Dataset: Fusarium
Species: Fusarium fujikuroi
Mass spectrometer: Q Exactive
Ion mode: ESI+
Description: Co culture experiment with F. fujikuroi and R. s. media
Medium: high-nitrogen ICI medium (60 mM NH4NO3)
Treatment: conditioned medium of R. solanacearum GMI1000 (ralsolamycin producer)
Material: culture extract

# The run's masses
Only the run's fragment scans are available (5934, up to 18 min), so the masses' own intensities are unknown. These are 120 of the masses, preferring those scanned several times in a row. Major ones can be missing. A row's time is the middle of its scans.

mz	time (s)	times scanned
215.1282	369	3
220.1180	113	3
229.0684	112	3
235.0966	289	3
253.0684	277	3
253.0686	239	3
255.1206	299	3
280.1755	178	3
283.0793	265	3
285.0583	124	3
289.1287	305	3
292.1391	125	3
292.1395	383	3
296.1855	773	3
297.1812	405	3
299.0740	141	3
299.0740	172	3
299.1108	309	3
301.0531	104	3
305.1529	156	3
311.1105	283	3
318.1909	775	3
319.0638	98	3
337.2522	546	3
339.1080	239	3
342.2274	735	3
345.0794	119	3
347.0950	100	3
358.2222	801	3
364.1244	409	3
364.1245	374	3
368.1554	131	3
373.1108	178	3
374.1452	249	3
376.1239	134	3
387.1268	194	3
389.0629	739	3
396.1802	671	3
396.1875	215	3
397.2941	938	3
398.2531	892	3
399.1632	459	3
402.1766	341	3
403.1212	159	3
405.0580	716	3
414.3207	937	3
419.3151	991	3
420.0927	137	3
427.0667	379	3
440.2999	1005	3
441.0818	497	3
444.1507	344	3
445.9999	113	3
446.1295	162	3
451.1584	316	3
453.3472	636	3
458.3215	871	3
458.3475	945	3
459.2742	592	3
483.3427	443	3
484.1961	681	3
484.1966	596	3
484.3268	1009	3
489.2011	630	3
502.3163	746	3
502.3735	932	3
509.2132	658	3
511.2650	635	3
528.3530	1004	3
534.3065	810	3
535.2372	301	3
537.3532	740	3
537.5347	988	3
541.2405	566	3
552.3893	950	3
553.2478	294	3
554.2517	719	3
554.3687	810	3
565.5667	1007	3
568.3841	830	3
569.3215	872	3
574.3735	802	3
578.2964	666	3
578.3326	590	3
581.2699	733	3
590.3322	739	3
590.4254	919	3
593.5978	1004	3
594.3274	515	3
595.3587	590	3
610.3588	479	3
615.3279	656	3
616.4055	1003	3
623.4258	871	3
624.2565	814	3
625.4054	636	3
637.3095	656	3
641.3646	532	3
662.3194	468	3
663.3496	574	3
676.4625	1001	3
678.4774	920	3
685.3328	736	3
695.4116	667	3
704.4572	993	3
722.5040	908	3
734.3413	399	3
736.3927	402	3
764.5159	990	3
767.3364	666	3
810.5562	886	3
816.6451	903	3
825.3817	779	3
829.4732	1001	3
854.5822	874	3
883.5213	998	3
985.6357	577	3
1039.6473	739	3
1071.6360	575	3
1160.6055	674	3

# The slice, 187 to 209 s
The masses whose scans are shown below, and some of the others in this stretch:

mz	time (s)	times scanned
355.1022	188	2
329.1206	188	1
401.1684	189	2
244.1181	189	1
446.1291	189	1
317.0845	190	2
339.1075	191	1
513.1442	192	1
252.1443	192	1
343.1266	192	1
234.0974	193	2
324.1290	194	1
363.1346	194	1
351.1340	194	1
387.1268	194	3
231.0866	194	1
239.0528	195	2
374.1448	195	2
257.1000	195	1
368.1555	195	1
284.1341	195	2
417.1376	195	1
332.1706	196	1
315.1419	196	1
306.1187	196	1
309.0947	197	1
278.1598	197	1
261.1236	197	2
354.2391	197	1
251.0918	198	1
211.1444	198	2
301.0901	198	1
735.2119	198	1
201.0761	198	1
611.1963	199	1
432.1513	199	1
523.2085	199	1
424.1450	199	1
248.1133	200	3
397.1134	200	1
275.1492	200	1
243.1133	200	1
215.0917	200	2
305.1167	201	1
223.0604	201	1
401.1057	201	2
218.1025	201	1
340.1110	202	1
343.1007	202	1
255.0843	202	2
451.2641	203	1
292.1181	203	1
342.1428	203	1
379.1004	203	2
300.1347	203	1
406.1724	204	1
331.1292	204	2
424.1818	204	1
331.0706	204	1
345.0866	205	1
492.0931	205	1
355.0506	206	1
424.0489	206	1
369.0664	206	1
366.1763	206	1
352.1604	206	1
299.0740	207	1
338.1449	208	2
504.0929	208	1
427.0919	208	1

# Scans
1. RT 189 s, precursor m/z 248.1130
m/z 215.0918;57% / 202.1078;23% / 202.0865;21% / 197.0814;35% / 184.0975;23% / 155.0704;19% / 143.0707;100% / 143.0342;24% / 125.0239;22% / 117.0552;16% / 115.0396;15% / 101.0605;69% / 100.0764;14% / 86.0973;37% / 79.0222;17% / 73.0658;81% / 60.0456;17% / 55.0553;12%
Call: Best ion formula, uncertain: C10H18NO6+. Estimated probability 0.72.
Peaks:
- 202.1078: C9H16NO4+ loss of CH2O2
- 184.0975: C9H14NO3+ loss of CH2O2 + H2O
- 155.0704: C8H11O3+ loss of C2H7NO3
- 143.0342: C6H7O4+ loss of C4H11NO2
- 125.0239: C6H5O3+
- 117.0552: C5H9O3+ loss of C5H9NO3
- 115.0396: C5H7O3+ loss of C5H11NO3
- 101.0605: C5H9O2+ loss of C5H9NO4
- 100.0764: C5H10NO+ loss of C5H8O5
- 86.0973: C5H12N+ loss of C5H6O6
- 73.0658: C4H9O+ loss of C6H9NO5
- 60.0456: C2H6NO+ loss of C8H12O5
- 55.0553: C4H7+ loss of C6H11NO6

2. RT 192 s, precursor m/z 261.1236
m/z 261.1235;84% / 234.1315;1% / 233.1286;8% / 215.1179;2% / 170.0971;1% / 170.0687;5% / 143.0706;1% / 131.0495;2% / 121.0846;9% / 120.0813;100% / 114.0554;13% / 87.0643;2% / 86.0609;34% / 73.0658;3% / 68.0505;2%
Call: C14H16N2O3, [M+H]+: cyclo(Phe-4-Hyp) or an isomer (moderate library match). O=C1NC(Cc2ccccc2)C(=O)N2CC(O)CC12 Alternative with the same formula: cyclo(-L-Phe-D-6-Hyp) (O=C1C(Cc2ccccc2)NC(=O)C2(O)CCCN12).
Peaks:
- 261.1235: C14H17N2O3+ (precursor)
- 233.1286: C13H17N2O2+ loss of CO
- 215.1179: C13H15N2O+ loss of CH2O2
- 131.0495: C9H7O+ loss of C5H10N2O2
- 120.0813: C8H10N+ loss of C6H7NO3
- 114.0554: C5H8NO2+ loss of C9H9NO

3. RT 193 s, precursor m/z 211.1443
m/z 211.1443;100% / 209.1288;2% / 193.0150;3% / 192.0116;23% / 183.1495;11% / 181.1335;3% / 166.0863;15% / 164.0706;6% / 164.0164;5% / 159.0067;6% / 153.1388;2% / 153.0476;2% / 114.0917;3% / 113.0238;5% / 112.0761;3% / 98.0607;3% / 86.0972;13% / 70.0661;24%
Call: Tentatively Cyclo(proline-leucine), CC(C)CC1NC(=O)C2CCCN2C1=O or a related isomer (C11H18N2O2, [M+H]+). Estimated probability 0.57.
Peaks:
- 211.1443: C11H19N2O2+ (precursor)
- 183.1495: C10H19N2O+ loss of CO
- 181.1335: C10H17N2O+ loss of CH2O
- 166.0863: C9H12NO2+ loss of C2H7N
- 153.1388: C9H17N2+ loss of C2H2O2
- 114.0917: C6H12NO+ loss of C5H7NO
- 112.0761: C6H10NO+ loss of C5H9NO
- 98.0607: C5H8NO+ loss of C6H11NO
- 86.0972: C5H12N+ loss of C6H7NO2
- 70.0661: C4H8N+ loss of C7H11NO2

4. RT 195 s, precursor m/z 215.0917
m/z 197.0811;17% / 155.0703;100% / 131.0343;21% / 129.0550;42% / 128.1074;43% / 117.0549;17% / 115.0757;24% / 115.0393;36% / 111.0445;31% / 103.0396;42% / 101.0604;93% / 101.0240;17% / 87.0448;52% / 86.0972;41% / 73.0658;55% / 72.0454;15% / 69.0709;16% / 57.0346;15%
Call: Neutral losses: H2O to 197.0811, C2H4O2 to 155.0703. Small ions: 129.0550 C6H9O3+, 117.0549 C5H9O3+, 115.0757 C6H11O2+, 115.0393 C5H7O3+, 111.0445 C6H7O2+, 103.0396 C4H7O3+, 101.0604 C5H9O2+, 101.0240 C4H5O3+, 87.0448 C4H7O2+, 73.0658 C4H9O+.

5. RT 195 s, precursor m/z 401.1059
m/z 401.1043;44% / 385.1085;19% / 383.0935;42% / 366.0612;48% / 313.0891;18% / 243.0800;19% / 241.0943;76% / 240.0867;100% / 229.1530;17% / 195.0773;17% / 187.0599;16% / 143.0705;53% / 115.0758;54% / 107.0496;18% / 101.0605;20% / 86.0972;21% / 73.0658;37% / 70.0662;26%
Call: Small ions: 115.0758 C6H11O2+, 107.0496 C7H7O+, 101.0605 C5H9O2+, 86.0972 C5H12N+. Often a marker: 86.0972 (leucine or isoleucine immonium); isomers are possible.

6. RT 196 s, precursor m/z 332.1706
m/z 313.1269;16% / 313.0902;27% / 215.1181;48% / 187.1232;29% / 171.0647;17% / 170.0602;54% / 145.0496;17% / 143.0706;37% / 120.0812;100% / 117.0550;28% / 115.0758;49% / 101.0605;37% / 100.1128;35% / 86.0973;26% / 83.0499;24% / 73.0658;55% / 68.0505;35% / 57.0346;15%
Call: Small ions: 120.0812 C8H10N+, 117.0550 C5H9O3+, 115.0758 C6H11O2+, 101.0605 C5H9O2+, 100.1128 C6H14N+, 86.0973 C5H12N+, 83.0499 C5H7O+. Often a marker: 120.0812 (phenylalanine immonium), 86.0973 (leucine or isoleucine immonium); isomers are possible.

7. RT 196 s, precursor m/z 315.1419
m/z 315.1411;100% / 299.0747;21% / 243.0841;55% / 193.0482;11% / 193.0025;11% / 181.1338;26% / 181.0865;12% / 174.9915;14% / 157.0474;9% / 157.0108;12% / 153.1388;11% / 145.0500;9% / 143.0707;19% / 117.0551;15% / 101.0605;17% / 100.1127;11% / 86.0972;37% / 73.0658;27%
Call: Small ions: 153.1388 C9H17N2+, 117.0551 C5H9O3+, 101.0605 C5H9O2+, 100.1127 C6H14N+, 86.0972 C5H12N+. Often a marker: 86.0972 (leucine or isoleucine immonium); isomers are possible.

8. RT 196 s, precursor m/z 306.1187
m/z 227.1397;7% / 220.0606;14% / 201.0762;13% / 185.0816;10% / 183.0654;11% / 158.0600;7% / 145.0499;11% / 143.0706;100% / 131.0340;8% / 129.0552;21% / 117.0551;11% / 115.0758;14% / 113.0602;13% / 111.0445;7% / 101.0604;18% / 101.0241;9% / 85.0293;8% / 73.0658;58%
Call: Best ion formula, uncertain: C12H20NO8+. Another ion of the same compound would help confirm this. Estimated probability 0.62.
Peaks:
- 220.0606: C11H10NO4+
- 201.0762: C9H13O5+ loss of C3H7NO3
- 185.0816: C9H13O4+ loss of C3H7NO4
- 183.0654: C9H11O4+ loss of C3H9NO4
- 158.0600: C10H8NO+
- 145.0499: C6H9O4+ loss of C6H11NO4
- 131.0340: C5H7O4+ loss of C7H13NO4
- 129.0552: C6H9O3+ loss of C6H11NO5
- 117.0551: C5H9O3+ loss of C7H11NO5
- 115.0758: C6H11O2+ loss of C6H9NO6
- 113.0602: C6H9O2+ loss of C6H11NO6
- 111.0445: C6H7O2+ loss of C6H13NO6
- 101.0604: C5H9O2+
- 101.0241: C4H5O3+
- 85.0293: C4H5O2+
- 73.0658: C4H9O+

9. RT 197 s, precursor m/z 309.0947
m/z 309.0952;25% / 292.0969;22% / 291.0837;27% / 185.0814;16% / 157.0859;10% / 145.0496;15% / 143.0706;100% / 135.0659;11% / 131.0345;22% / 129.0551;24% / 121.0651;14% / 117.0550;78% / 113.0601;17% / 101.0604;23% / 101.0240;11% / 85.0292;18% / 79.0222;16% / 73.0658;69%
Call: Best ion formula, uncertain: C13H18NaO7+. Another ion of the same compound would help confirm this. Estimated probability 0.68.
Peaks:
- 309.0952: C13H18NaO7+ (precursor)
- 291.0837: C13H16NaO6+ loss of H2O
- 185.0814: C9H13O4+ loss of C4H5NaO3
- 157.0859: C8H13O3+ loss of C5H5NaO4
- 145.0496: C6H9O4+ loss of C7H9NaO3
- 135.0659: C5H11O4+ loss of C8H7NaO3
- 131.0345: C5H7O4+ loss of C8H11NaO3
- 129.0551: C6H9O3+ loss of C7H9NaO4
- 121.0651: C8H9O+ loss of C5H9NaO6
- 117.0550: C5H9O3+ loss of C8H9NaO4
- 113.0601: C6H9O2+ loss of C7H9NaO5
- 101.0604: C5H9O2+
- 101.0240: C4H5O3+
- 85.0292: C4H5O2+
- 73.0658: C4H9O+

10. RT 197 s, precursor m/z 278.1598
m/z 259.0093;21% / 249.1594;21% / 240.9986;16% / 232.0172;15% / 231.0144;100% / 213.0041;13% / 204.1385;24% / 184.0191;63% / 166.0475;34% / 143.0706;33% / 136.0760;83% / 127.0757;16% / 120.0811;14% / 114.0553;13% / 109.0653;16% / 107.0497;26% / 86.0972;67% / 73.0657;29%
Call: Small ions: 127.0757 C7H11O2+, 114.0553 C5H8NO2+, 109.0653 C7H9O+, 107.0497 C7H7O+, 86.0972 C5H12N+, 73.0657 C4H9O+. Often a marker: 86.0972 (leucine or isoleucine immonium); isomers are possible.

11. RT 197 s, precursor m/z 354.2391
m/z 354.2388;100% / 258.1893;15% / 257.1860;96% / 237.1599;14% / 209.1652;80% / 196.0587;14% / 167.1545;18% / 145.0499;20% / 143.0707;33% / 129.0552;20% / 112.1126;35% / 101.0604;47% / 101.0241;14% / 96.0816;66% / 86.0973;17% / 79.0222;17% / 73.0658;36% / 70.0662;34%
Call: Tentative formulas, best first: C18H32N3O4+ 0.19. Small ions: 167.1545 C10H19N2+, 129.0552 C6H9O3+, 112.1126 C7H14N+, 101.0604 C5H9O2+, 101.0241 C4H5O3+, 96.0816 C6H10N+, 86.0973 C5H12N+. Often a marker: 86.0973 (leucine or isoleucine immonium); isomers are possible.

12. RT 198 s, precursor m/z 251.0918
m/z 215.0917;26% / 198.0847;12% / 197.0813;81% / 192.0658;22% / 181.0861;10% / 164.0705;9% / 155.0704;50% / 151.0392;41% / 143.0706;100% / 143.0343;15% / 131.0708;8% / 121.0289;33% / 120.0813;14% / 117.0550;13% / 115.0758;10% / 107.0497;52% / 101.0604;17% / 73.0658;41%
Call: Tentative formulas, best first: C13H15O5+ 0.53. If right, neutral C13H14O5, [M+H]+. If C13H15O5+: fragments: 197.0813 C10H13O4+, 181.0861 C10H13O3+, 155.0704 C8H11O3+, 151.0392 C8H7O3+, 143.0343 C6H7O4+, 131.0708 C6H11O3+, 121.0289 C7H5O2+, 117.0550 C5H9O3+, 115.0758 C6H11O2+, 107.0497 C7H7O+, 101.0604 C5H9O2+, 73.0658 C4H9O+.

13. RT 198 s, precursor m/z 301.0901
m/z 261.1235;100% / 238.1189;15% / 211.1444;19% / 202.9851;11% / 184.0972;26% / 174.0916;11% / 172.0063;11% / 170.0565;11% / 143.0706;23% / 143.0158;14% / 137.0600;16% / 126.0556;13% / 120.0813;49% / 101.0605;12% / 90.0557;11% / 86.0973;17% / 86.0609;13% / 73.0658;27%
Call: Small ions: 170.0565 C6H8N3O3+, 126.0556 C6H8NO2+, 120.0813 C8H10N+, 101.0605 C5H9O2+, 90.0557 C3H8NO2+, 86.0973 C5H12N+, 86.0609 C4H8NO+. Often a marker: 120.0813 (phenylalanine immonium), 86.0973 (leucine or isoleucine immonium); isomers are possible.

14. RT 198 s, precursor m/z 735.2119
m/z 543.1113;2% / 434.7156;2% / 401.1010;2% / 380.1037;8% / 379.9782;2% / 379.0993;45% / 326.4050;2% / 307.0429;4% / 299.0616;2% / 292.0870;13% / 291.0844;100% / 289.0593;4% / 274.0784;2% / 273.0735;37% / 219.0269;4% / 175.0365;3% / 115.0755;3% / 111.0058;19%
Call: Tentative formulas, best first: C33H44NaO13S2+ 0.11.

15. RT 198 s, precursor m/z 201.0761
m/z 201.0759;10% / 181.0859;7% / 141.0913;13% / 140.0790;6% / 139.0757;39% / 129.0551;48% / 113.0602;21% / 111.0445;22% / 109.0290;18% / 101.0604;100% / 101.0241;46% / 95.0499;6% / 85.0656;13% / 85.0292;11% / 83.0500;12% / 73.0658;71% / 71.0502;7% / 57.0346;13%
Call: Best ion formula, uncertain: C9H13O5+. Estimated probability 0.82.
Peaks:
- 201.0759: C9H13O5+ (precursor)
- 139.0757: C8H11O2+ loss of CH2O3
- 129.0551: C6H9O3+ loss of C3H4O2
- 113.0602: C6H9O2+ loss of C3H4O3
- 111.0445: C6H7O2+ loss of C3H6O3
- 109.0290: C6H5O2+ loss of C3H8O3
- 101.0604: C5H9O2+ loss of C4H4O3
- 101.0241: C4H5O3+ loss of C5H8O2
- 95.0499: C6H7O+ loss of C3H6O4
- 85.0656: C5H9O+ loss of C4H4O4
- 85.0292: C4H5O2+ loss of C5H8O3
- 83.0500: C5H7O+ loss of C4H6O4
- 73.0658: C4H9O+ loss of C5H4O4
- 71.0502: C4H7O+ loss of C5H6O4
- 57.0346: C3H5O+ loss of C6H8O4

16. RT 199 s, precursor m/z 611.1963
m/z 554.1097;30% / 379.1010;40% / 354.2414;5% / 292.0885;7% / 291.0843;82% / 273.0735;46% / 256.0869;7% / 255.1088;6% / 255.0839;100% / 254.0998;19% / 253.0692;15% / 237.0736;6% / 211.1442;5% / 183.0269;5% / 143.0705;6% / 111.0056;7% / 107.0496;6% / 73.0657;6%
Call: Small ions: 107.0496 C7H7O+, 73.0657 C4H9O+.

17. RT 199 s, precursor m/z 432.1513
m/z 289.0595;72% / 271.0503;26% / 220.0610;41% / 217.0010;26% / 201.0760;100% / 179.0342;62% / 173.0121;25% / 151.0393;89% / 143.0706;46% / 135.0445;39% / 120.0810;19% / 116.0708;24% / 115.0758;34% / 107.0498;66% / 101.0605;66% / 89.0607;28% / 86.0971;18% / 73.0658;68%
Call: Small ions: 120.0810 C8H10N+, 116.0708 C5H10NO2+, 115.0758 C6H11O2+, 107.0498 C7H7O+, 101.0605 C5H9O2+, 89.0607 C4H9O2+, 86.0971 C5H12N+. Often a marker: 120.0810 (phenylalanine immonium), 89.0607 (polyethylene glycol unit), 86.0971 (leucine or isoleucine immonium); isomers are possible.

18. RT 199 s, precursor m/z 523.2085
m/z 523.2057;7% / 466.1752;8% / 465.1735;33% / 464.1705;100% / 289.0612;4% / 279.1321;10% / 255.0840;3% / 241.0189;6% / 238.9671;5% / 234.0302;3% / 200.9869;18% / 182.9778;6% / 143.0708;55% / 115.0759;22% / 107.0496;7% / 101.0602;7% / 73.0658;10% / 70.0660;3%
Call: Small ions: 115.0759 C6H11O2+, 107.0496 C7H7O+, 101.0602 C5H9O2+.

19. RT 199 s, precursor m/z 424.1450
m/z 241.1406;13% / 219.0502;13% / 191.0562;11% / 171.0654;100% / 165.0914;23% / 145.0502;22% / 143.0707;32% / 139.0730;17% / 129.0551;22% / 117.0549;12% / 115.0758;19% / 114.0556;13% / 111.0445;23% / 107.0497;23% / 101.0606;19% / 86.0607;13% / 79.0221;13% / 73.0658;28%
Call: Best ion formula, uncertain: C16H26NO12+. Estimated probability 0.60.
Peaks:
- 219.0502: C8H11O7+
- 191.0562: C7H11O6+
- 171.0654: C8H11O4+
- 165.0914: C10H13O2+
- 145.0502: C6H9O4+
- 129.0551: C6H9O3+
- 117.0549: C5H9O3+
- 115.0758: C6H11O2+
- 111.0445: C6H7O2+
- 107.0497: C7H7O+
- 101.0606: C5H9O2+
- 73.0658: C4H9O+

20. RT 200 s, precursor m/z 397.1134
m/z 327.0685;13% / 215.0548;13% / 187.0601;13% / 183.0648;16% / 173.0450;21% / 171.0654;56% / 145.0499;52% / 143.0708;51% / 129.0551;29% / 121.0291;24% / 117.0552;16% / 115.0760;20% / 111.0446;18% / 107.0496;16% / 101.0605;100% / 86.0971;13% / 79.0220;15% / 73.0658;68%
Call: Small ions: 129.0551 C6H9O3+, 117.0552 C5H9O3+, 115.0760 C6H11O2+, 111.0446 C6H7O2+, 107.0496 C7H7O+, 101.0605 C5H9O2+, 86.0971 C5H12N+.

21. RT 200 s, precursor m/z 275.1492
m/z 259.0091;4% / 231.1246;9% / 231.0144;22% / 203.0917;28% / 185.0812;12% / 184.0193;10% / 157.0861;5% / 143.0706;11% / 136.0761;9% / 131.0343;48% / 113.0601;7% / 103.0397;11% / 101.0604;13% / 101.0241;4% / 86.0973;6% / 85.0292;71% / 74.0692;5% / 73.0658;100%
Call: Best ion formula, uncertain: C13H23O6+. Estimated probability 0.53.
Peaks:
- 203.0917: C9H15O5+ loss of C4H8O
- 185.0812: C9H13O4+ loss of C4H10O2
- 157.0861: C8H13O3+ loss of C5H10O3
- 131.0343: C5H7O4+ loss of C8H16O2
- 113.0601: C6H9O2+ loss of C7H14O4
- 103.0397: C4H7O3+ loss of C9H16O3
- 101.0604: C5H9O2+ loss of C8H14O4
- 101.0241: C4H5O3+ loss of C9H18O3
- 85.0292: C4H5O2+ loss of C9H18O4
- 73.0658: C4H9O+

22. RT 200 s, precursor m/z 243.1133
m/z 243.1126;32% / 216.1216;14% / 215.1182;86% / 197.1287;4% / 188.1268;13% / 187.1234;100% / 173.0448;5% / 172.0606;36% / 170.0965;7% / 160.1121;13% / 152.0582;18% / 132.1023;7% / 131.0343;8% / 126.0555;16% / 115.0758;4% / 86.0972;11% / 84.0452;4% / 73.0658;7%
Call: Neutral losses: CO to 215.1182. Small ions: 170.0965 C12H12N+, 160.1121 C11H14N+, 86.0972 C5H12N+.

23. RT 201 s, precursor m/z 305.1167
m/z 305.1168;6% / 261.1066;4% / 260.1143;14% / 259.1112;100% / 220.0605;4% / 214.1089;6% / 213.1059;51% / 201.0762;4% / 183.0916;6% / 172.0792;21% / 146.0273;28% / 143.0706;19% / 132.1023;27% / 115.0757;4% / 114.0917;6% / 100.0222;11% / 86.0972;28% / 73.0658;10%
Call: Ion C12H21N2O5S+, likely [M+H]+ of C12H20N2O5S; structure open. Estimated probability 0.98.
Peaks:
- 305.1168: C12H21N2O5S+ (precursor)
- 259.1112: C11H19N2O3S+ loss of CH2O2
- 213.1059: C10H17N2OS+ loss of C2H4O4
- 172.0792: C8H14NOS+ loss of C4H7NO4
- 146.0273: C5H8NO2S+ loss of C7H13NO3
- 132.1023: C6H14NO2+ loss of C6H7NO3S
- 114.0917: C6H12NO+ loss of C6H9NO4S
- 100.0222: C4H6NS+
- 86.0972: C5H12N+
- 73.0658: C4H9O+

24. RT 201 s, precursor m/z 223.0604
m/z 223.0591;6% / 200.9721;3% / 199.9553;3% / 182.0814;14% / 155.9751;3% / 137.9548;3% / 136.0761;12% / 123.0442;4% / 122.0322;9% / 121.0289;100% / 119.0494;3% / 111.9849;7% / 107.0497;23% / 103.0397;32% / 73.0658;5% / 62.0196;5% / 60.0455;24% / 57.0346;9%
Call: Small ions: 107.0497 C7H7O+, 103.0397 C4H7O3+.

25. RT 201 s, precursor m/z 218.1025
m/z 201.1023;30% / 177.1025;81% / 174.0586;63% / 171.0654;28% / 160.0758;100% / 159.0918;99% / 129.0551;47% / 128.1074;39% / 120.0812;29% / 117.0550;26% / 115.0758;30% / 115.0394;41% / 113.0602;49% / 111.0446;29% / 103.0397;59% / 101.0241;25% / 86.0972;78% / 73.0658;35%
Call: Best ion formula, uncertain: C9H16NO5+. Another ion of the same compound would help confirm this. Estimated probability 0.68.
Peaks:
- 171.0654: C8H11O4+ loss of CH5NO
- 129.0551: C6H9O3+ loss of C3H7NO2
- 117.0550: C5H9O3+ loss of C4H7NO2
- 115.0758: C6H11O2+ loss of C3H5NO3
- 115.0394: C5H7O3+ loss of C4H9NO2
- 113.0602: C6H9O2+ loss of C3H7NO3
- 111.0446: C6H7O2+ loss of C3H9NO3
- 103.0397: C4H7O3+ loss of C5H9NO2
- 101.0241: C4H5O3+ loss of C5H11NO2
- 73.0658: C4H9O+ loss of C5H7NO4

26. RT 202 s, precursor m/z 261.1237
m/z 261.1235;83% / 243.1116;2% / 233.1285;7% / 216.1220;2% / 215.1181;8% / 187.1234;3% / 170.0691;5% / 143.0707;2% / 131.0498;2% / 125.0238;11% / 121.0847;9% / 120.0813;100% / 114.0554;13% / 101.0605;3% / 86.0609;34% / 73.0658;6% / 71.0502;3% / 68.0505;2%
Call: Ion formula C14H17N2O3+; adduct and structure open. Estimated probability 1.00.
Peaks:
- 261.1235: C14H17N2O3+ (precursor)
- 233.1285: C13H17N2O2+ loss of CO
- 215.1181: C13H15N2O+ loss of CH2O2
- 125.0238: C6H5O3+ loss of C8H12N2
- 120.0813: C8H10N+ loss of C6H7NO3
- 114.0554: C5H8NO2+ loss of C9H9NO
- 86.0609: C4H8NO+ loss of C10H9NO2
- 73.0658: C4H9O+ loss of C10H8N2O2

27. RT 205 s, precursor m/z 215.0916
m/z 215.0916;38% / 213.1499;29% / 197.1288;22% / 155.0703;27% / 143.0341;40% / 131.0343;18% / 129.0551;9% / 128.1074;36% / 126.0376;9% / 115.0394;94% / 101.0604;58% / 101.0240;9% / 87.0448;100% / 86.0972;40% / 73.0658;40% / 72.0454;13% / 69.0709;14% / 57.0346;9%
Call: Neutral losses: C2H4O2 to 155.0703. Small ions: 129.0551 C6H9O3+, 115.0394 C5H7O3+, 101.0604 C5H9O2+, 101.0240 C4H5O3+, 87.0448 C4H7O2+.

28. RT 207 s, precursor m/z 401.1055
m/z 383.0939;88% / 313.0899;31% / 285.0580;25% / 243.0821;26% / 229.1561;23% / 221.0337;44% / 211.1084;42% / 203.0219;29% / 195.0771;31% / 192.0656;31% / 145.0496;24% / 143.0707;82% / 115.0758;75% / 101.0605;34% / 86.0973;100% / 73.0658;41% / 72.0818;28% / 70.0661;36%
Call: Small ions: 115.0758 C6H11O2+, 101.0605 C5H9O2+, 86.0973 C5H12N+. Often a marker: 86.0973 (leucine or isoleucine immonium); isomers are possible.

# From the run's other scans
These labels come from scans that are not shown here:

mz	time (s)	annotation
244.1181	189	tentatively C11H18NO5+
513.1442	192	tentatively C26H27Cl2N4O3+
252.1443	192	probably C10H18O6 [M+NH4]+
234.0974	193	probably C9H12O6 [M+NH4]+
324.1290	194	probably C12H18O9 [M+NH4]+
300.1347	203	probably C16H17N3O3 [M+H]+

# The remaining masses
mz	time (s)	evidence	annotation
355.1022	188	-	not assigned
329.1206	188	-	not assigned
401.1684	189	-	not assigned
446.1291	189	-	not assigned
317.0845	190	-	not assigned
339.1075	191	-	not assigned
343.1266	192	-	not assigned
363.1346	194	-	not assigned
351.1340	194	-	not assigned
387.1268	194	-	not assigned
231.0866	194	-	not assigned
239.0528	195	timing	probably [M+Na]+ of the molecule that gives 234.0974 (C9H12O6)
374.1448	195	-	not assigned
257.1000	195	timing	probably [M+Na]+ of the molecule that gives 252.1443 (C10H18O6)
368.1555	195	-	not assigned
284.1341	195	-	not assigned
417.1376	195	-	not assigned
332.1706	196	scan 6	not assigned
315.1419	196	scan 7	not assigned
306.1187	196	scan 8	tentatively C12H20NO8+
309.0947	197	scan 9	tentatively C13H18NaO7+
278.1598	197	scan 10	not assigned
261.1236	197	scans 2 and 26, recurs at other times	tentatively cyclo(Phe-4-Hyp) or an isomer, C14H16N2O3 [M+H]+ (perhaps background, or a peak's tail)
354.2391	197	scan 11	not assigned
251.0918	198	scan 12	not assigned
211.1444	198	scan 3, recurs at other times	tentatively Cyclo(proline-leucine) or an isomer, C11H18N2O2 [M+H]+ (perhaps background, or a peak's tail)
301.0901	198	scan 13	not assigned
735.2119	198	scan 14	not assigned
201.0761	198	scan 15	tentatively C9H13O5+
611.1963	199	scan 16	not assigned
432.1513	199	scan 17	not assigned
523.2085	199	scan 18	not assigned
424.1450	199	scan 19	tentatively C16H26NO12+
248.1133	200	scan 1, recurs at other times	tentatively C10H18NO6+ (perhaps background, or a peak's tail)
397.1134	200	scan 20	not assigned
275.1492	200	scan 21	tentatively C13H23O6+
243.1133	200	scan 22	not assigned
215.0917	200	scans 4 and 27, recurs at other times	not assigned (perhaps background, or a peak's tail)
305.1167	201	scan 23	probably C12H20N2O5S [M+H]+
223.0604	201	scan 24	not assigned
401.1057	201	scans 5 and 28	not assigned
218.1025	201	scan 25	tentatively C9H16NO5+
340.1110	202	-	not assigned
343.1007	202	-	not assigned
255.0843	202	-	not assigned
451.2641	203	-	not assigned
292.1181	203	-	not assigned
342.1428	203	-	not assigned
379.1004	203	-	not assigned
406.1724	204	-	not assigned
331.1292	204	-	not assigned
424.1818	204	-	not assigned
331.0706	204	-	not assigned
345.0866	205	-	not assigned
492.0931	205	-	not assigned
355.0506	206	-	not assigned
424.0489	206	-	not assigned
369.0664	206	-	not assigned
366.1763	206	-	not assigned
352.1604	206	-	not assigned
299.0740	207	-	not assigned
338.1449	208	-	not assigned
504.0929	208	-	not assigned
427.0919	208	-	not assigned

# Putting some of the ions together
- At 192 s, 2 masses probably come from one molecule, C10H18O6: 252.1443 [M+NH4]+ and 257.1000 [M+Na]+.
- At 193 s, 2 masses probably come from one molecule, C9H12O6: 234.0974 [M+NH4]+ and 239.0528 [M+Na]+.